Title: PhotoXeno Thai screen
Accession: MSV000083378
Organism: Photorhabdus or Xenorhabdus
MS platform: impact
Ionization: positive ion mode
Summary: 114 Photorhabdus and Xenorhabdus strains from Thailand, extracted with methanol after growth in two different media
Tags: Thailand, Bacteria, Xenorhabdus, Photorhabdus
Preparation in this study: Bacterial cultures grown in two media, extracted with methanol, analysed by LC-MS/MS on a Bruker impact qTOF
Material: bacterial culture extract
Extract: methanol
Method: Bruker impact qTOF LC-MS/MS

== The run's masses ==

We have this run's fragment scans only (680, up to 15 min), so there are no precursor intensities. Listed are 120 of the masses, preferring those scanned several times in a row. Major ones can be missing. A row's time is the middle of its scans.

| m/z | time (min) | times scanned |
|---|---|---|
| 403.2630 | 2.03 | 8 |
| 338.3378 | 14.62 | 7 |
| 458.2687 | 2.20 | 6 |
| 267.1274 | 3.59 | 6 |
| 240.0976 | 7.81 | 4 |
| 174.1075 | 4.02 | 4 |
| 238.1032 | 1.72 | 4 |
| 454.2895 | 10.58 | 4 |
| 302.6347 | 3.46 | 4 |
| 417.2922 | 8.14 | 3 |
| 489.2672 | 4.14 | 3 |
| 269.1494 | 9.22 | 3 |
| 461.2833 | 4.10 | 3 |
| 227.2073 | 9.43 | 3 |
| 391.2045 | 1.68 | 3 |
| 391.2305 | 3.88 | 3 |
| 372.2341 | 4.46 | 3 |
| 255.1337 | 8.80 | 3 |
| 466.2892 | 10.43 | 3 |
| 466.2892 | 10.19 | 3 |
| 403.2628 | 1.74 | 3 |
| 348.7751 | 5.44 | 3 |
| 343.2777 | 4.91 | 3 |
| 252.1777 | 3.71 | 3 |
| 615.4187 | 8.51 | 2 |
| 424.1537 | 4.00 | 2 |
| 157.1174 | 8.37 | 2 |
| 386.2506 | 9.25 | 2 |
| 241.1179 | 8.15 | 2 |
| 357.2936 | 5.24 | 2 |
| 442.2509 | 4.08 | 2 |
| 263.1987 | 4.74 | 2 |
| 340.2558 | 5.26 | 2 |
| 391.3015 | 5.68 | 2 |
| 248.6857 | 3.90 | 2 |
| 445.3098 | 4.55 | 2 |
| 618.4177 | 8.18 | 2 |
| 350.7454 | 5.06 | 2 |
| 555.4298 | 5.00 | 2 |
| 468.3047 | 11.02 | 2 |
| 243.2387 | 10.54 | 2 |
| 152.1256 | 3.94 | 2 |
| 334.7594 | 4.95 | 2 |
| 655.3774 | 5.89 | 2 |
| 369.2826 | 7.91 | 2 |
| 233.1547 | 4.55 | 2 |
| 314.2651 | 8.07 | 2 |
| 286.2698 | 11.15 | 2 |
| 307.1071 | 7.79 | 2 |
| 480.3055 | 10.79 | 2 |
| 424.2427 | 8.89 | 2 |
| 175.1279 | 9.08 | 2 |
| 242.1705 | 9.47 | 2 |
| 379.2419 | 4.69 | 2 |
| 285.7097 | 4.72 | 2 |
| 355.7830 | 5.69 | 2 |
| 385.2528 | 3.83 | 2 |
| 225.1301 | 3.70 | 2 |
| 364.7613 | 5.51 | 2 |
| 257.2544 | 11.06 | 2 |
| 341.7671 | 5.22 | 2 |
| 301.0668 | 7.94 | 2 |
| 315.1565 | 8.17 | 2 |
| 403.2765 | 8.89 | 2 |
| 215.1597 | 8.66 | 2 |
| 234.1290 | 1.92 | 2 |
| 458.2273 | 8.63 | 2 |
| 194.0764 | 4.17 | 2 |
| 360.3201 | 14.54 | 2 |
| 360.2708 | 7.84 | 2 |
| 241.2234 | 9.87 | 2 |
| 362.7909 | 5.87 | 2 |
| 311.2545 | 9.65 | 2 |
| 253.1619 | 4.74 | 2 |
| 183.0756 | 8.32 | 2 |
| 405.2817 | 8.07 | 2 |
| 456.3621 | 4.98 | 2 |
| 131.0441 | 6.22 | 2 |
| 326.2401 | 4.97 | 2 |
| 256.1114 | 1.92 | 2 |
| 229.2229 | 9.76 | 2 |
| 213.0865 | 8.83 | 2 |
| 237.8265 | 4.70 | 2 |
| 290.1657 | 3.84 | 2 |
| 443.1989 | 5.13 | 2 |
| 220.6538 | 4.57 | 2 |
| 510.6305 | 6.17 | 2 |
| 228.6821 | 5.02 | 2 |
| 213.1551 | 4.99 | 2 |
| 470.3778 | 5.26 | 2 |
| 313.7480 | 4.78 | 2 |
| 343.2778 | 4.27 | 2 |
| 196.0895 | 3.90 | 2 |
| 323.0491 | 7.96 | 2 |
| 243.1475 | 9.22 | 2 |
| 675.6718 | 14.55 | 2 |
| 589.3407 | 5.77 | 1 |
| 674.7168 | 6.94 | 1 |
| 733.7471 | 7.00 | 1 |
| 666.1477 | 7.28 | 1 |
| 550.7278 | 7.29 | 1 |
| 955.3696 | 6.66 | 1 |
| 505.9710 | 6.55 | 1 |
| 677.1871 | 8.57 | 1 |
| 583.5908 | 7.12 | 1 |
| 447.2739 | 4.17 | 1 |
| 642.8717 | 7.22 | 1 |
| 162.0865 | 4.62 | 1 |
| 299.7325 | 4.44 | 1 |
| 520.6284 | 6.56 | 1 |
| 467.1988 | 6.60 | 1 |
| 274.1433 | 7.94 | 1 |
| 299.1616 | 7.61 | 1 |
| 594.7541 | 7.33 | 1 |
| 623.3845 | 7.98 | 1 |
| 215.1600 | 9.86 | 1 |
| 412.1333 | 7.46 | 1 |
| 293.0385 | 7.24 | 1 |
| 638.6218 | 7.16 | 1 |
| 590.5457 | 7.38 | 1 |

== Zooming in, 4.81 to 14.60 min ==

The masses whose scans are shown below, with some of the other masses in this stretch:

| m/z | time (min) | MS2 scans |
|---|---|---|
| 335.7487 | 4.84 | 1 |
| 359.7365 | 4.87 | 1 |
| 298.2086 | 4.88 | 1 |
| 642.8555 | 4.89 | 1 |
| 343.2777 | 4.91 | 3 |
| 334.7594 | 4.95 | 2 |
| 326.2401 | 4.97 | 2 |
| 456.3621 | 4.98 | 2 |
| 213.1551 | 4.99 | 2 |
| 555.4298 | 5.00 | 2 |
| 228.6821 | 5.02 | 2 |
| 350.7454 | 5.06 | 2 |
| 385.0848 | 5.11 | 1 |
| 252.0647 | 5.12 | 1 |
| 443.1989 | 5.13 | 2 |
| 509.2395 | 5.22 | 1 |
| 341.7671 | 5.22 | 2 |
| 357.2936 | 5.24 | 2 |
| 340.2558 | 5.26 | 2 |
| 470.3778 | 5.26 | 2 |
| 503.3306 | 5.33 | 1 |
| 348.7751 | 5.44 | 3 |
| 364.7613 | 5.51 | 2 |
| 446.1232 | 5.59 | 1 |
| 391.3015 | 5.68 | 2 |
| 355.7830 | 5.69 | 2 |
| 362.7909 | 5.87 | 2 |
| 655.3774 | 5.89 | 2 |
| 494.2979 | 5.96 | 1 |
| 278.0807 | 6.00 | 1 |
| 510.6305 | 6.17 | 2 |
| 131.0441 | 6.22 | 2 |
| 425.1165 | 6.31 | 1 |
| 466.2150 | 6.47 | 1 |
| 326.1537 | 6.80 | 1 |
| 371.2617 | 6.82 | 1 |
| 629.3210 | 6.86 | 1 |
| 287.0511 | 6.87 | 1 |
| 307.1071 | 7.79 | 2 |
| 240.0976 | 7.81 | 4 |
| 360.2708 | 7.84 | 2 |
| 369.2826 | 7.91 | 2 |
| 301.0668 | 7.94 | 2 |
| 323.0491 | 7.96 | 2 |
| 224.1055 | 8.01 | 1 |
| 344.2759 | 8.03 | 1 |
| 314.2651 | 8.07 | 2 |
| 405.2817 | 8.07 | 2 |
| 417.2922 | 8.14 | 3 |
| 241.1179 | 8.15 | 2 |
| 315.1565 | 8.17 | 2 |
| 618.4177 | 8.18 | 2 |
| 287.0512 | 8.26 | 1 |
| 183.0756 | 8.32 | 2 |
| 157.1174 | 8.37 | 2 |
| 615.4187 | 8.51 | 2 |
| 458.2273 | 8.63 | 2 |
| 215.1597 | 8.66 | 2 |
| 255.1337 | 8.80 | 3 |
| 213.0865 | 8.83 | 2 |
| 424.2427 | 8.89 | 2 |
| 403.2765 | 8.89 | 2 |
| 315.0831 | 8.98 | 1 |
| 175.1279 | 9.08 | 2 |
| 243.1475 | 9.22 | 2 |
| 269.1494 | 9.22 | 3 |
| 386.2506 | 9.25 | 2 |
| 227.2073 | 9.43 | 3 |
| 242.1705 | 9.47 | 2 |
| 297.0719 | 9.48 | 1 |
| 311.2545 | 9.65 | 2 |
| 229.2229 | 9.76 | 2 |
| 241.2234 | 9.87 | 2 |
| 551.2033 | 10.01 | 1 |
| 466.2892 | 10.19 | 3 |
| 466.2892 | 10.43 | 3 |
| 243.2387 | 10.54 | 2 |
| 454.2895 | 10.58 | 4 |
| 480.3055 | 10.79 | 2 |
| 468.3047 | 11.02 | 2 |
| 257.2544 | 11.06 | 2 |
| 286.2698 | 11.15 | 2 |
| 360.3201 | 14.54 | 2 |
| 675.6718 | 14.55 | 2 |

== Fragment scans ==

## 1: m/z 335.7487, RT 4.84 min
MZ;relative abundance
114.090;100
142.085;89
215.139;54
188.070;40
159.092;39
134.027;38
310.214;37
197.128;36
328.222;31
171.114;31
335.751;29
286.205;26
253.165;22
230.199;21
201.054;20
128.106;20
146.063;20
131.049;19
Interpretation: Unknown.

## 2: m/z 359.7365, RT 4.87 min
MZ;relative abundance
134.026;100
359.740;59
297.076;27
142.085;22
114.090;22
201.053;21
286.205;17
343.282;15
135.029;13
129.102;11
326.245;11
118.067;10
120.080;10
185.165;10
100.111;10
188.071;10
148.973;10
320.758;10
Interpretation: Small ions: 100.111 C6H14N+.

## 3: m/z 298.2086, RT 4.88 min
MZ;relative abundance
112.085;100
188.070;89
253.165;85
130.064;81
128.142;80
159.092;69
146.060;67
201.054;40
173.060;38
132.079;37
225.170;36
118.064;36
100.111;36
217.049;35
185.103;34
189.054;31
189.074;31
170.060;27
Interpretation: Small ions: 128.142 C8H18N+, 100.111 C6H14N+.

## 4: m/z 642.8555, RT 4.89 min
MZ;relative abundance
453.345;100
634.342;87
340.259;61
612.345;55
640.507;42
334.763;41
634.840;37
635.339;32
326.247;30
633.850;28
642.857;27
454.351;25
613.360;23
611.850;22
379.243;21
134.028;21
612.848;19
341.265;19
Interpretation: Mass differences fit CH2O to 612.848.

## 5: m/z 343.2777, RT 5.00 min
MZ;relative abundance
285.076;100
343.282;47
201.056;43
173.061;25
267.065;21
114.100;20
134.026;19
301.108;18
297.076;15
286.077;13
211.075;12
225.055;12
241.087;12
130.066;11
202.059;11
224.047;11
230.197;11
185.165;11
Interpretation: Tentative composition C16H35N6O2+. This scan alone may not settle the call. Much of the strong signal is not assigned to this ion.

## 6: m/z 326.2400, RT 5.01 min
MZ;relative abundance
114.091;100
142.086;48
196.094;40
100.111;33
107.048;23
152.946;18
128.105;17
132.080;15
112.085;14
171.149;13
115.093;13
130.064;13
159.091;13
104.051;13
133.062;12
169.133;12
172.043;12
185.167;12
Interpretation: Small ions: 100.111 C6H14N+. Tentative formulas, best first: C17H32N3O3+, score 0.19.

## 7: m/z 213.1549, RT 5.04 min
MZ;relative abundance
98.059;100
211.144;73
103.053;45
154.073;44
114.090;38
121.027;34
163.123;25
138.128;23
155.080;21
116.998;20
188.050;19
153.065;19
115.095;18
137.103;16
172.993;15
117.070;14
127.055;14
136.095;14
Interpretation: Small ions: 138.128 C9H16N+, 136.095 C5H14NO3+.

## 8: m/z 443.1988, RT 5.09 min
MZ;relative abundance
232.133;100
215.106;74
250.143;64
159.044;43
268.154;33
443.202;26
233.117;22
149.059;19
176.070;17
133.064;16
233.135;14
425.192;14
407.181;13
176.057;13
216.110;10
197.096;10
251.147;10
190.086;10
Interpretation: Likely Amicoumacin B, CC(C)CC(NC(=O)C(O)C(O)C(N)CC(=O)O)C(O)Cc1cccc(O)c1C(=O)O (C20H30N2O9, [M+H]+). (p = 0.74). Class: Carboxylic acids and derivatives.
Possible structures for C20H30N2O9 [M+H]+ (probability): Amicoumacin B, CC(C)CC(NC(=O)C(O)C(O)C(N)CC(=O)O)C(O)Cc1cccc(O)c1C(=O)O 74% | something else 26%
Fragment ions: 133.064 C9H9O+ | 149.059 C9H9O2+ | 159.044 C10H7O2+ | 176.070 C10H10NO2+ | 190.086 C11H12NO2+ | 197.096 C14H13O+ | 215.106 C14H15O2+ | 232.133 C14H18NO2+ | 233.117 C14H17O3+ | 250.143 C14H20NO3+ | 268.154 C14H22NO4+ from *NC(CC(C)C)C(O)Cc1cccc(O)c1C(=O)O | 407.181 C20H27N2O7+ loss of 2 H2O | 425.192 C20H29N2O8+ loss of H2O | 443.202 C20H31N2O9+ (precursor)

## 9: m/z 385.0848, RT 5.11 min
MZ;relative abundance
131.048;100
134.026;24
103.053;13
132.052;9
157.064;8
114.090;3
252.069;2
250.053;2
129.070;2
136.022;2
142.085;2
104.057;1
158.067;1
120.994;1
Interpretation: Tentative formulas, best first: C19H17N2O5S+, score 0.09; C16H21N2O5S2+, score 0.08.

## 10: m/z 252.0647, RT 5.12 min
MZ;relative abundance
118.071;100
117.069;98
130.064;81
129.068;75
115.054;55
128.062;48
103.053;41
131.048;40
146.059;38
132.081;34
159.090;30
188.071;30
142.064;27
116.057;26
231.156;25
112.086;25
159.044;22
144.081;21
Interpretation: Not annotated.

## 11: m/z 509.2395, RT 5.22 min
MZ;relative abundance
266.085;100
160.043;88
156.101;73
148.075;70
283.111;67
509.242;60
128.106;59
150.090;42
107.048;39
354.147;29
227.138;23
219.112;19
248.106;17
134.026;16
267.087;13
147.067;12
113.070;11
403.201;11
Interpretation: Tentative formulas, best first: C24H37N4O6S+, score 0.12.

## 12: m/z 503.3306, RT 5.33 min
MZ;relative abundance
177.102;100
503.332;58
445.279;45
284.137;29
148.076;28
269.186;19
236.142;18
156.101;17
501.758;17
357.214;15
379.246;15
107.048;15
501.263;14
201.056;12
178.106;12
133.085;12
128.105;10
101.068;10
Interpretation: Tentative formulas, best first: C25H47N2O8+, score 0.08.

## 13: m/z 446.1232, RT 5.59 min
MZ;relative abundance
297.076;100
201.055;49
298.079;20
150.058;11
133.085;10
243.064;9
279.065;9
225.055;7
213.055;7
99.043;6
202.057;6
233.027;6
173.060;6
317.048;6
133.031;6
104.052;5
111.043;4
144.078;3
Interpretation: Tentative formulas, best first: C22H24NO7S+, score 0.28.

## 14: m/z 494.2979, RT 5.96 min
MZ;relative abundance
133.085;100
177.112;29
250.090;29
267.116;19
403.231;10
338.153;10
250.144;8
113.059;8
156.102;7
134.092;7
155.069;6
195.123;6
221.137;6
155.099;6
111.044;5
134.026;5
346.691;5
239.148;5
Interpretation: Tentative formulas, best first: C29H40N3O4+, score 0.17.

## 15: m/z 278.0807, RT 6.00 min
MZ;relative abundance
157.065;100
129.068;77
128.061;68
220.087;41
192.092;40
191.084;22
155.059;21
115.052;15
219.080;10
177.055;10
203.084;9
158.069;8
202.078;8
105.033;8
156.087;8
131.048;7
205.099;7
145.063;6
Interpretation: Likely calcium adduct ion: CaC13H18O4+. (p = 0.57)

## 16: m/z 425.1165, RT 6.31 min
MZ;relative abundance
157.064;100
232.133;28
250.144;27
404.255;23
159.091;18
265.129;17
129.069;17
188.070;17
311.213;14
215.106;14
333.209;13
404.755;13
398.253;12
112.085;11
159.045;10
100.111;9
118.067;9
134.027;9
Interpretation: Small ions: 100.111 C6H14N+.

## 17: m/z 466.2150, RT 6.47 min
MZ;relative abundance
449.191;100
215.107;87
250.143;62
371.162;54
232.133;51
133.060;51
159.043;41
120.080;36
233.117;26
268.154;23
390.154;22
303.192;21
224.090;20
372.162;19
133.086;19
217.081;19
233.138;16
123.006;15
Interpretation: Ion C22H32N3O8+, likely [M+H]+ of C22H31N3O8; structure open. (p = 0.92).
Possible structures (probability): CC(=O)NC(CC(N)=O)C(O)C(O)C(=O)NC(CC(C)C)C1Cc2cccc(O)c2C(=O)O1 as [M+H]+ 9% | CC(=O)NC1CC(=O)OC1C(O)C(=O)NC(CC(C)C)C1Cc2cccc(O)c2C(=O)O1 as [M+NH4]+ 6% | something else 85%
Fragment ions: 120.080 C8H10N+ | 133.060 C4H9N2O3+ | 133.086 C6H13O3+ | 159.043 C10H7O2+ | 215.107 C14H15O2+ | 217.081 C8H13N2O5+ | 224.090 C11H14NO4+ | 232.133 C14H18NO2+ | 233.117 C14H17O3+ | 250.143 C14H20NO3+ | 268.154 C14H22NO4+ | 371.162 C20H23N2O5+ | 372.162 C17H26NO8+ loss of C5H6N2 | 390.154 C20H24NO7+ loss of C2H8N2O | 449.191 C22H29N2O8+ loss of NH3

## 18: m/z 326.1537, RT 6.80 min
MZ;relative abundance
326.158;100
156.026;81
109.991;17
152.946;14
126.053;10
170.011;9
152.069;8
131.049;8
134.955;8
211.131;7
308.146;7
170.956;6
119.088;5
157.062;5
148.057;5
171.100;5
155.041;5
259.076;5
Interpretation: Ion C14H25NNaO6+, likely [M+Na]+ of C14H25NO6; structure open. This ion alone may not settle the call. (p = 0.92).
Fragment ions: 131.049 C9H7O+ | 152.069 C8H10NO2+ | 156.026 C4H7NNaO4+ | 308.146 C14H23NNaO5+ loss of H2O | 326.158 C14H25NNaO6+ (precursor)

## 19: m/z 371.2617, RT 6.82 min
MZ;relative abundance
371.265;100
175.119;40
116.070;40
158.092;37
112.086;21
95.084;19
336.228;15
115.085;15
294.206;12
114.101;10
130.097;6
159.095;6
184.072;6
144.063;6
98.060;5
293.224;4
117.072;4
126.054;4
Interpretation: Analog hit: 3-hydroxylauroyl arginine | CCCCCCCCCC(O)CC(=O)NC(=N)NCCCC(N)C(=O)O | [M+H]+ | delta -2.0157 | -H2. 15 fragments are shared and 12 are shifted. That gives C18H34N4O4 ([M+H]+). Treat the relationship as a lead only.
Fragment ions: 95.084 C7H11+ | 98.060 C5H8NO+ | 112.086 C5H10N3+ | 114.101 C5H12N3+ | 115.085 C5H11N2O+ | 116.070 C5H10NO2+ | 130.097 C5H12N3O+ | 158.092 C6H12N3O2+ | 175.119 C6H15N4O2+ | 293.224 C17H29N2O2+ loss of CH6N2O2 | 294.206 C17H28NO3+ loss of CH7N3O | 336.228 C18H30N3O3+ loss of H2O + NH3 | 371.265 C18H35N4O4+ (precursor)

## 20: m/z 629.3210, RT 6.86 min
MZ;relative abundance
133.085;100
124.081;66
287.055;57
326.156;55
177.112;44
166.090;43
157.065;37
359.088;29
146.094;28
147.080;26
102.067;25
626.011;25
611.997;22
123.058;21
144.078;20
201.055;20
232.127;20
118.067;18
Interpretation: Appears at about the same time as scan 18, and the two masses fit one molecule, C14H25NO6, as [M+Na]+ there and [2M+Na]+ here. So this ion is probably C28H50N2NaO12+.
Fragment ions: 133.085 C6H13O3+ | 147.080 C10H11O+ | 157.065 C11H9O+ | 177.112 C8H17O4+ | 201.055 C12H9O3+ | 232.127 C12H19NNaO2+

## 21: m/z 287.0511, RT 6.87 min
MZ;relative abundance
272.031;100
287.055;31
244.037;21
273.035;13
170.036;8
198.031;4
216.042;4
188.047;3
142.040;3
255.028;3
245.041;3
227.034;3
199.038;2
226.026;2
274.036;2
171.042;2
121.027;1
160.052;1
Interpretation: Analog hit: a known compound | COc1cc(O)c2c(O)c3c(c(O)c2c1)C(=O)C(C)=CC3=O | [M+H]+ | delta -14.0157 | -CH2. (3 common, 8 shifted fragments) Likely C15H10O6, observed as [M+H]+. Suggests one CH2 fewer (demethylated form or lower homolog). Treat the relationship as a lead only.
Fragment ions: 121.027 C7H5O2+ | 227.034 C13H7O4+ loss of C2H4O2 | 287.055 C15H11O6+ (precursor)

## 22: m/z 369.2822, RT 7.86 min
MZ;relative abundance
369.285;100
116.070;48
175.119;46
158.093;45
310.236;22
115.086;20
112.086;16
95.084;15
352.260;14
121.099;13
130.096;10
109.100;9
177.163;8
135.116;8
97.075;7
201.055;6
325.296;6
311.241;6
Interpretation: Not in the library, but it fragments like FA 14:1 amide of arginine offset by -14.0157 = -CH2. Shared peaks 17, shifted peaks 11. Likely C19H36N4O3, observed as [M+H]+. Likely change: one CH2 fewer (demethylated form or lower homolog). The link is tentative.
Fragment ions: 95.084 C7H11+ | 97.075 C5H9N2+ | 109.100 C8H13+ | 112.086 C5H10N3+ | 115.086 C5H11N2O+ | 116.070 C5H10NO2+ | 121.099 C9H13+ | 130.096 C5H12N3O+ | 135.116 C10H15+ | 175.119 C6H15N4O2+ | 177.163 C13H21+ | 310.236 C18H32NO3+ loss of CH5N3 | 352.260 C19H34N3O3+ loss of NH3 | 369.285 C19H37N4O3+ (precursor)

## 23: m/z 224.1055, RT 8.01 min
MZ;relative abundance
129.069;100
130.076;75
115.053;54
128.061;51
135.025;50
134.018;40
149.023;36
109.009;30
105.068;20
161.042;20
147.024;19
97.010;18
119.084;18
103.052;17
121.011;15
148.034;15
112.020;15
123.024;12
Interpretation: Tentative formulas, best first: C15H14NO+, score 0.66. If right, neutral C15H13NO, [M+H]+. If C15H14NO+: assigned product ions: 129.069 C10H9+, 119.084 C9H11+, 115.053 C9H7+, 105.068 C8H9+.

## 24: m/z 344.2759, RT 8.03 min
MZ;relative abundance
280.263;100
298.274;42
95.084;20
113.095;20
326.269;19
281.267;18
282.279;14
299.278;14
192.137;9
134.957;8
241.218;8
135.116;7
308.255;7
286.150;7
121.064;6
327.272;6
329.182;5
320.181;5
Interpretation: Tentative composition C19H38NO4+. (p = 0.81).
Fragment ions: 95.084 C7H11+ | 113.095 C7H13O+ | 121.064 C8H9O+ | 135.116 C10H15+ | 280.263 C18H34NO+ loss of CH2O2 + H2O | 282.279 C18H36NO+ loss of CH2O3 | 298.274 C18H36NO2+ loss of CH2O2 | 308.255 C19H34NO2+ loss of 2 H2O | 326.269 C19H36NO3+ loss of H2O

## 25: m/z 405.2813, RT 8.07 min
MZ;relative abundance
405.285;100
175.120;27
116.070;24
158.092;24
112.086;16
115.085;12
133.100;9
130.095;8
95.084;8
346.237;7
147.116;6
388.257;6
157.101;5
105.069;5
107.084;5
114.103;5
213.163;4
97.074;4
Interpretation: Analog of FA 18:3 amide of arginine; mass difference -30.0470, -C2H6. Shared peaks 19, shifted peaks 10. Likely C22H36N4O3, observed as [M+H]+. The scaffold is a hypothesis.
Fragment ions: 95.084 C7H11+ | 97.074 C5H9N2+ | 105.069 C8H9+ | 107.084 C8H11+ | 112.086 C5H10N3+ | 114.103 C5H12N3+ | 115.085 C5H11N2O+ | 116.070 C5H10NO2+ | 130.095 C5H12N3O+ | 133.100 C10H13+ | 147.116 C11H15+ | 157.101 C12H13+ | 158.092 C6H12N3O2+ | 213.163 C16H21+ | 346.237 C21H32NO3+ loss of CH5N3 | 388.257 C22H34N3O3+ loss of NH3 | 405.285 C22H37N4O3+ (precursor)

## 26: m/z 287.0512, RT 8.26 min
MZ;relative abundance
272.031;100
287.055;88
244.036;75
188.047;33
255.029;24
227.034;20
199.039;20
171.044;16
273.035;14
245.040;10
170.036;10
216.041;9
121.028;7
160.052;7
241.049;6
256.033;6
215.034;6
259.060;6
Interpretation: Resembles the [M+H]+ spectrum of 3-Hydroxy-4-methoxyxanthone (COc1c(O)ccc2c(=O)c3ccccc3oc12, m/z 243.0652); the precursor differs by +CO2. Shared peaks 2, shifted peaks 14. Likely C15H10O6, observed as [M+H]+. The formula is firmer than the structure.
Fragment ions: 171.044 C11H7O2+ | 199.039 C12H7O3+ loss of C3H4O3 | 215.034 C12H7O4+ loss of C3H4O2 | 227.034 C13H7O4+ loss of C2H4O2 | 287.055 C15H11O6+ (precursor)

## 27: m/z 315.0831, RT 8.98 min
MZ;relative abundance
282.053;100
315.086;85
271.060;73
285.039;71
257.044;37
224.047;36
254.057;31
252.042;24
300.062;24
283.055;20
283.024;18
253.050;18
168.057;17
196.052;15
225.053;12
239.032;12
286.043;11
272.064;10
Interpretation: Ion C17H15O6+, likely [M+H]+ of C17H14O6; structure open. (p = 0.81).
Fragment ions: 253.050 C15H9O4+ loss of C2H6O2 | 257.044 C14H9O5+ loss of C3H6O | 271.060 C15H11O5+ loss of C2H4O | 285.039 C15H9O6+ loss of C2H6 | 315.086 C17H15O6+ (precursor)

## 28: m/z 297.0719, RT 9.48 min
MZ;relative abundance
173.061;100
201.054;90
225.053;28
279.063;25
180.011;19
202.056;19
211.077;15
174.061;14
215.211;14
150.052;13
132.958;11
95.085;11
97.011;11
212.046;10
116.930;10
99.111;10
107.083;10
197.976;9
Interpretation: Mass differences fit H2O to 279.063. Tentative formulas, best first: C9H17N2O7S+, score 0.10.

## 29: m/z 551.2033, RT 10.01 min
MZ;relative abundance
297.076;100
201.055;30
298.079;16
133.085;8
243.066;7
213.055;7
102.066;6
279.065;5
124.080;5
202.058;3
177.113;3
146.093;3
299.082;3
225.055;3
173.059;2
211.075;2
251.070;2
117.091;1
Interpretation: Tentative formulas, best first: C34H31O7+, score 0.26.

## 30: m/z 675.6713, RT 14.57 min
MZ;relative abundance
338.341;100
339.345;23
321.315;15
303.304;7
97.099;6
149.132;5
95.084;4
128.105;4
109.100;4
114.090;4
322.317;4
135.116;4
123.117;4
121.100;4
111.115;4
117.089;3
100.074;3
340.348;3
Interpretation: Ion formula C44H87N2O2+; adduct and structure open. (p = 0.99). Class: Fatty Acyls.
Fragment ions: 95.084 C7H11+ | 97.099 C7H13+ | 109.100 C8H13+ | 114.090 C6H12NO+ | 128.105 C7H14NO+ | 149.132 C11H17+ | 303.304 C22H39+ | 321.315 C22H41O+ | 338.341 C22H44NO+

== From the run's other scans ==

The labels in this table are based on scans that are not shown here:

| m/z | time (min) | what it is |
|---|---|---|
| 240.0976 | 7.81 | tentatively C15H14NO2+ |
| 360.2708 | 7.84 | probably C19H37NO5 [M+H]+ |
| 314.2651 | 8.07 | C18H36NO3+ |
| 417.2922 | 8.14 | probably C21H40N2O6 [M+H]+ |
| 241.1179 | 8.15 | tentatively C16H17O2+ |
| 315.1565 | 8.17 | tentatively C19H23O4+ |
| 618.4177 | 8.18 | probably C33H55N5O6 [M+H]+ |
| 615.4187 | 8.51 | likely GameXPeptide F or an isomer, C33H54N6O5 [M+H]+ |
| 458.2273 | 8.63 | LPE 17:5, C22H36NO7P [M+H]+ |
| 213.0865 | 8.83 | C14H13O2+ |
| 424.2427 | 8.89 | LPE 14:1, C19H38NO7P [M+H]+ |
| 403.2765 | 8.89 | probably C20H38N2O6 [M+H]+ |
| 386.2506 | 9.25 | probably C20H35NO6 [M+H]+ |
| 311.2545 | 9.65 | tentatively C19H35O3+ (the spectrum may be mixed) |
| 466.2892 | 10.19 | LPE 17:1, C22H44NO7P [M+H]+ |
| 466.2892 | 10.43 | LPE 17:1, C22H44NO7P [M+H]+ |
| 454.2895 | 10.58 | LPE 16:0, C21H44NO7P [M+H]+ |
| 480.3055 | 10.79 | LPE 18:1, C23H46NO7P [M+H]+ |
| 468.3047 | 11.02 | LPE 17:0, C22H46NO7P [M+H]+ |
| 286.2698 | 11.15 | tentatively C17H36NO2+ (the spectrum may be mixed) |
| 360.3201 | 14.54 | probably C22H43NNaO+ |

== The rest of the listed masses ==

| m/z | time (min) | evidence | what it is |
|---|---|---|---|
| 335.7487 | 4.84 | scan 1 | not assigned |
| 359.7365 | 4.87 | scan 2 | not assigned |
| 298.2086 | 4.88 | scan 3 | not assigned |
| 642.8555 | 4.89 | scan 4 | not assigned |
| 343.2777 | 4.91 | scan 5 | tentatively C16H35N6O2+ (the spectrum may be mixed) |
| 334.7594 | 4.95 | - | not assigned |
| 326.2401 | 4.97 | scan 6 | not assigned |
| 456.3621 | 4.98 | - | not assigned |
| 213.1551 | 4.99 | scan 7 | not assigned |
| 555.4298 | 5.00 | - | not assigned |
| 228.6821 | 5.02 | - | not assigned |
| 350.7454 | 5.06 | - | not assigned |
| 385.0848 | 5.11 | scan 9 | not assigned |
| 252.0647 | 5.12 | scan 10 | not assigned |
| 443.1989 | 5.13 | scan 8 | likely Amicoumacin B, C20H30N2O9 [M+H]+ |
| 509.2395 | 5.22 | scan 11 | not assigned |
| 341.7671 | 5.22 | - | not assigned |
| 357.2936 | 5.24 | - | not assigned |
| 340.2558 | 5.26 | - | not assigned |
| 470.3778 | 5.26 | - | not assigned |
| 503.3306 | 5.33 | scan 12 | not assigned |
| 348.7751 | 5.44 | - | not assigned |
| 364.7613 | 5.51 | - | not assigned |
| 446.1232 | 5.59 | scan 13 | not assigned |
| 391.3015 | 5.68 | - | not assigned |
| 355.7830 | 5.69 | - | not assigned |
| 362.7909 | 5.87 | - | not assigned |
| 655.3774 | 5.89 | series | likely an ethoxylated polymer, one of a series 44.026 Da apart in neutral mass |
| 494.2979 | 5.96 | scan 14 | not assigned |
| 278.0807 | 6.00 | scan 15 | probably a calcium adduct ion |
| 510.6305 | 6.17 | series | likely an ethoxylated polymer, one of a series 44.026 Da apart in neutral mass |
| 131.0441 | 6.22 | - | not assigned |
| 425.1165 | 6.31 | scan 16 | not assigned |
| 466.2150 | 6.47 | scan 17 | probably C22H31N3O8 [M+H]+ |
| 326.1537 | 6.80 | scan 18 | probably C14H25NO6 [M+Na]+ |
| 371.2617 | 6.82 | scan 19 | probably C18H34N4O4 [M+H]+ |
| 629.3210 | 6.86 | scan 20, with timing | probably [2M+Na]+ of the molecule that gives 326.1537 (C14H25NO6) |
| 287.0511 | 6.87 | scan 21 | probably C15H10O6 [M+H]+ |
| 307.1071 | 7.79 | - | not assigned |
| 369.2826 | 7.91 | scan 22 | probably C19H36N4O3 [M+H]+ |
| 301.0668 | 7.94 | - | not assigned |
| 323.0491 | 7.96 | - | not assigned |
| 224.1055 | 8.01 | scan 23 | not assigned |
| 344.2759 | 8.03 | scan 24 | tentatively C19H38NO4+ |
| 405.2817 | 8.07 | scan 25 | probably C22H36N4O3 [M+H]+ |
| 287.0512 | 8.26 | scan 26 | probably C15H10O6 [M+H]+ |
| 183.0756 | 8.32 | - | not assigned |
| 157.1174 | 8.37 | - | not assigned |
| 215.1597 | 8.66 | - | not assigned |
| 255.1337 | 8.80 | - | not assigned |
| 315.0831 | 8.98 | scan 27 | probably C17H14O6 [M+H]+ |
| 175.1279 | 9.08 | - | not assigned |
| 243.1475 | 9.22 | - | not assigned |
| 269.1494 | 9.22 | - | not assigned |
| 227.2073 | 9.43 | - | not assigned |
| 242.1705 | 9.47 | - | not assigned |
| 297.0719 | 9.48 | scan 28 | not assigned |
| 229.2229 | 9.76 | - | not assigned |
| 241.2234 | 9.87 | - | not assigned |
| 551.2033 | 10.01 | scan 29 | not assigned |
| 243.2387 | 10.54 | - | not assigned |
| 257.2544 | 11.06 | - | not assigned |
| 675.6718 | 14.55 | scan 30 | C44H87N2O2+ |

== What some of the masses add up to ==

- At 6.80 min, 2 masses probably come from one molecule, C14H25NO6: 326.1537 [M+Na]+ and 629.3210 [2M+Na]+.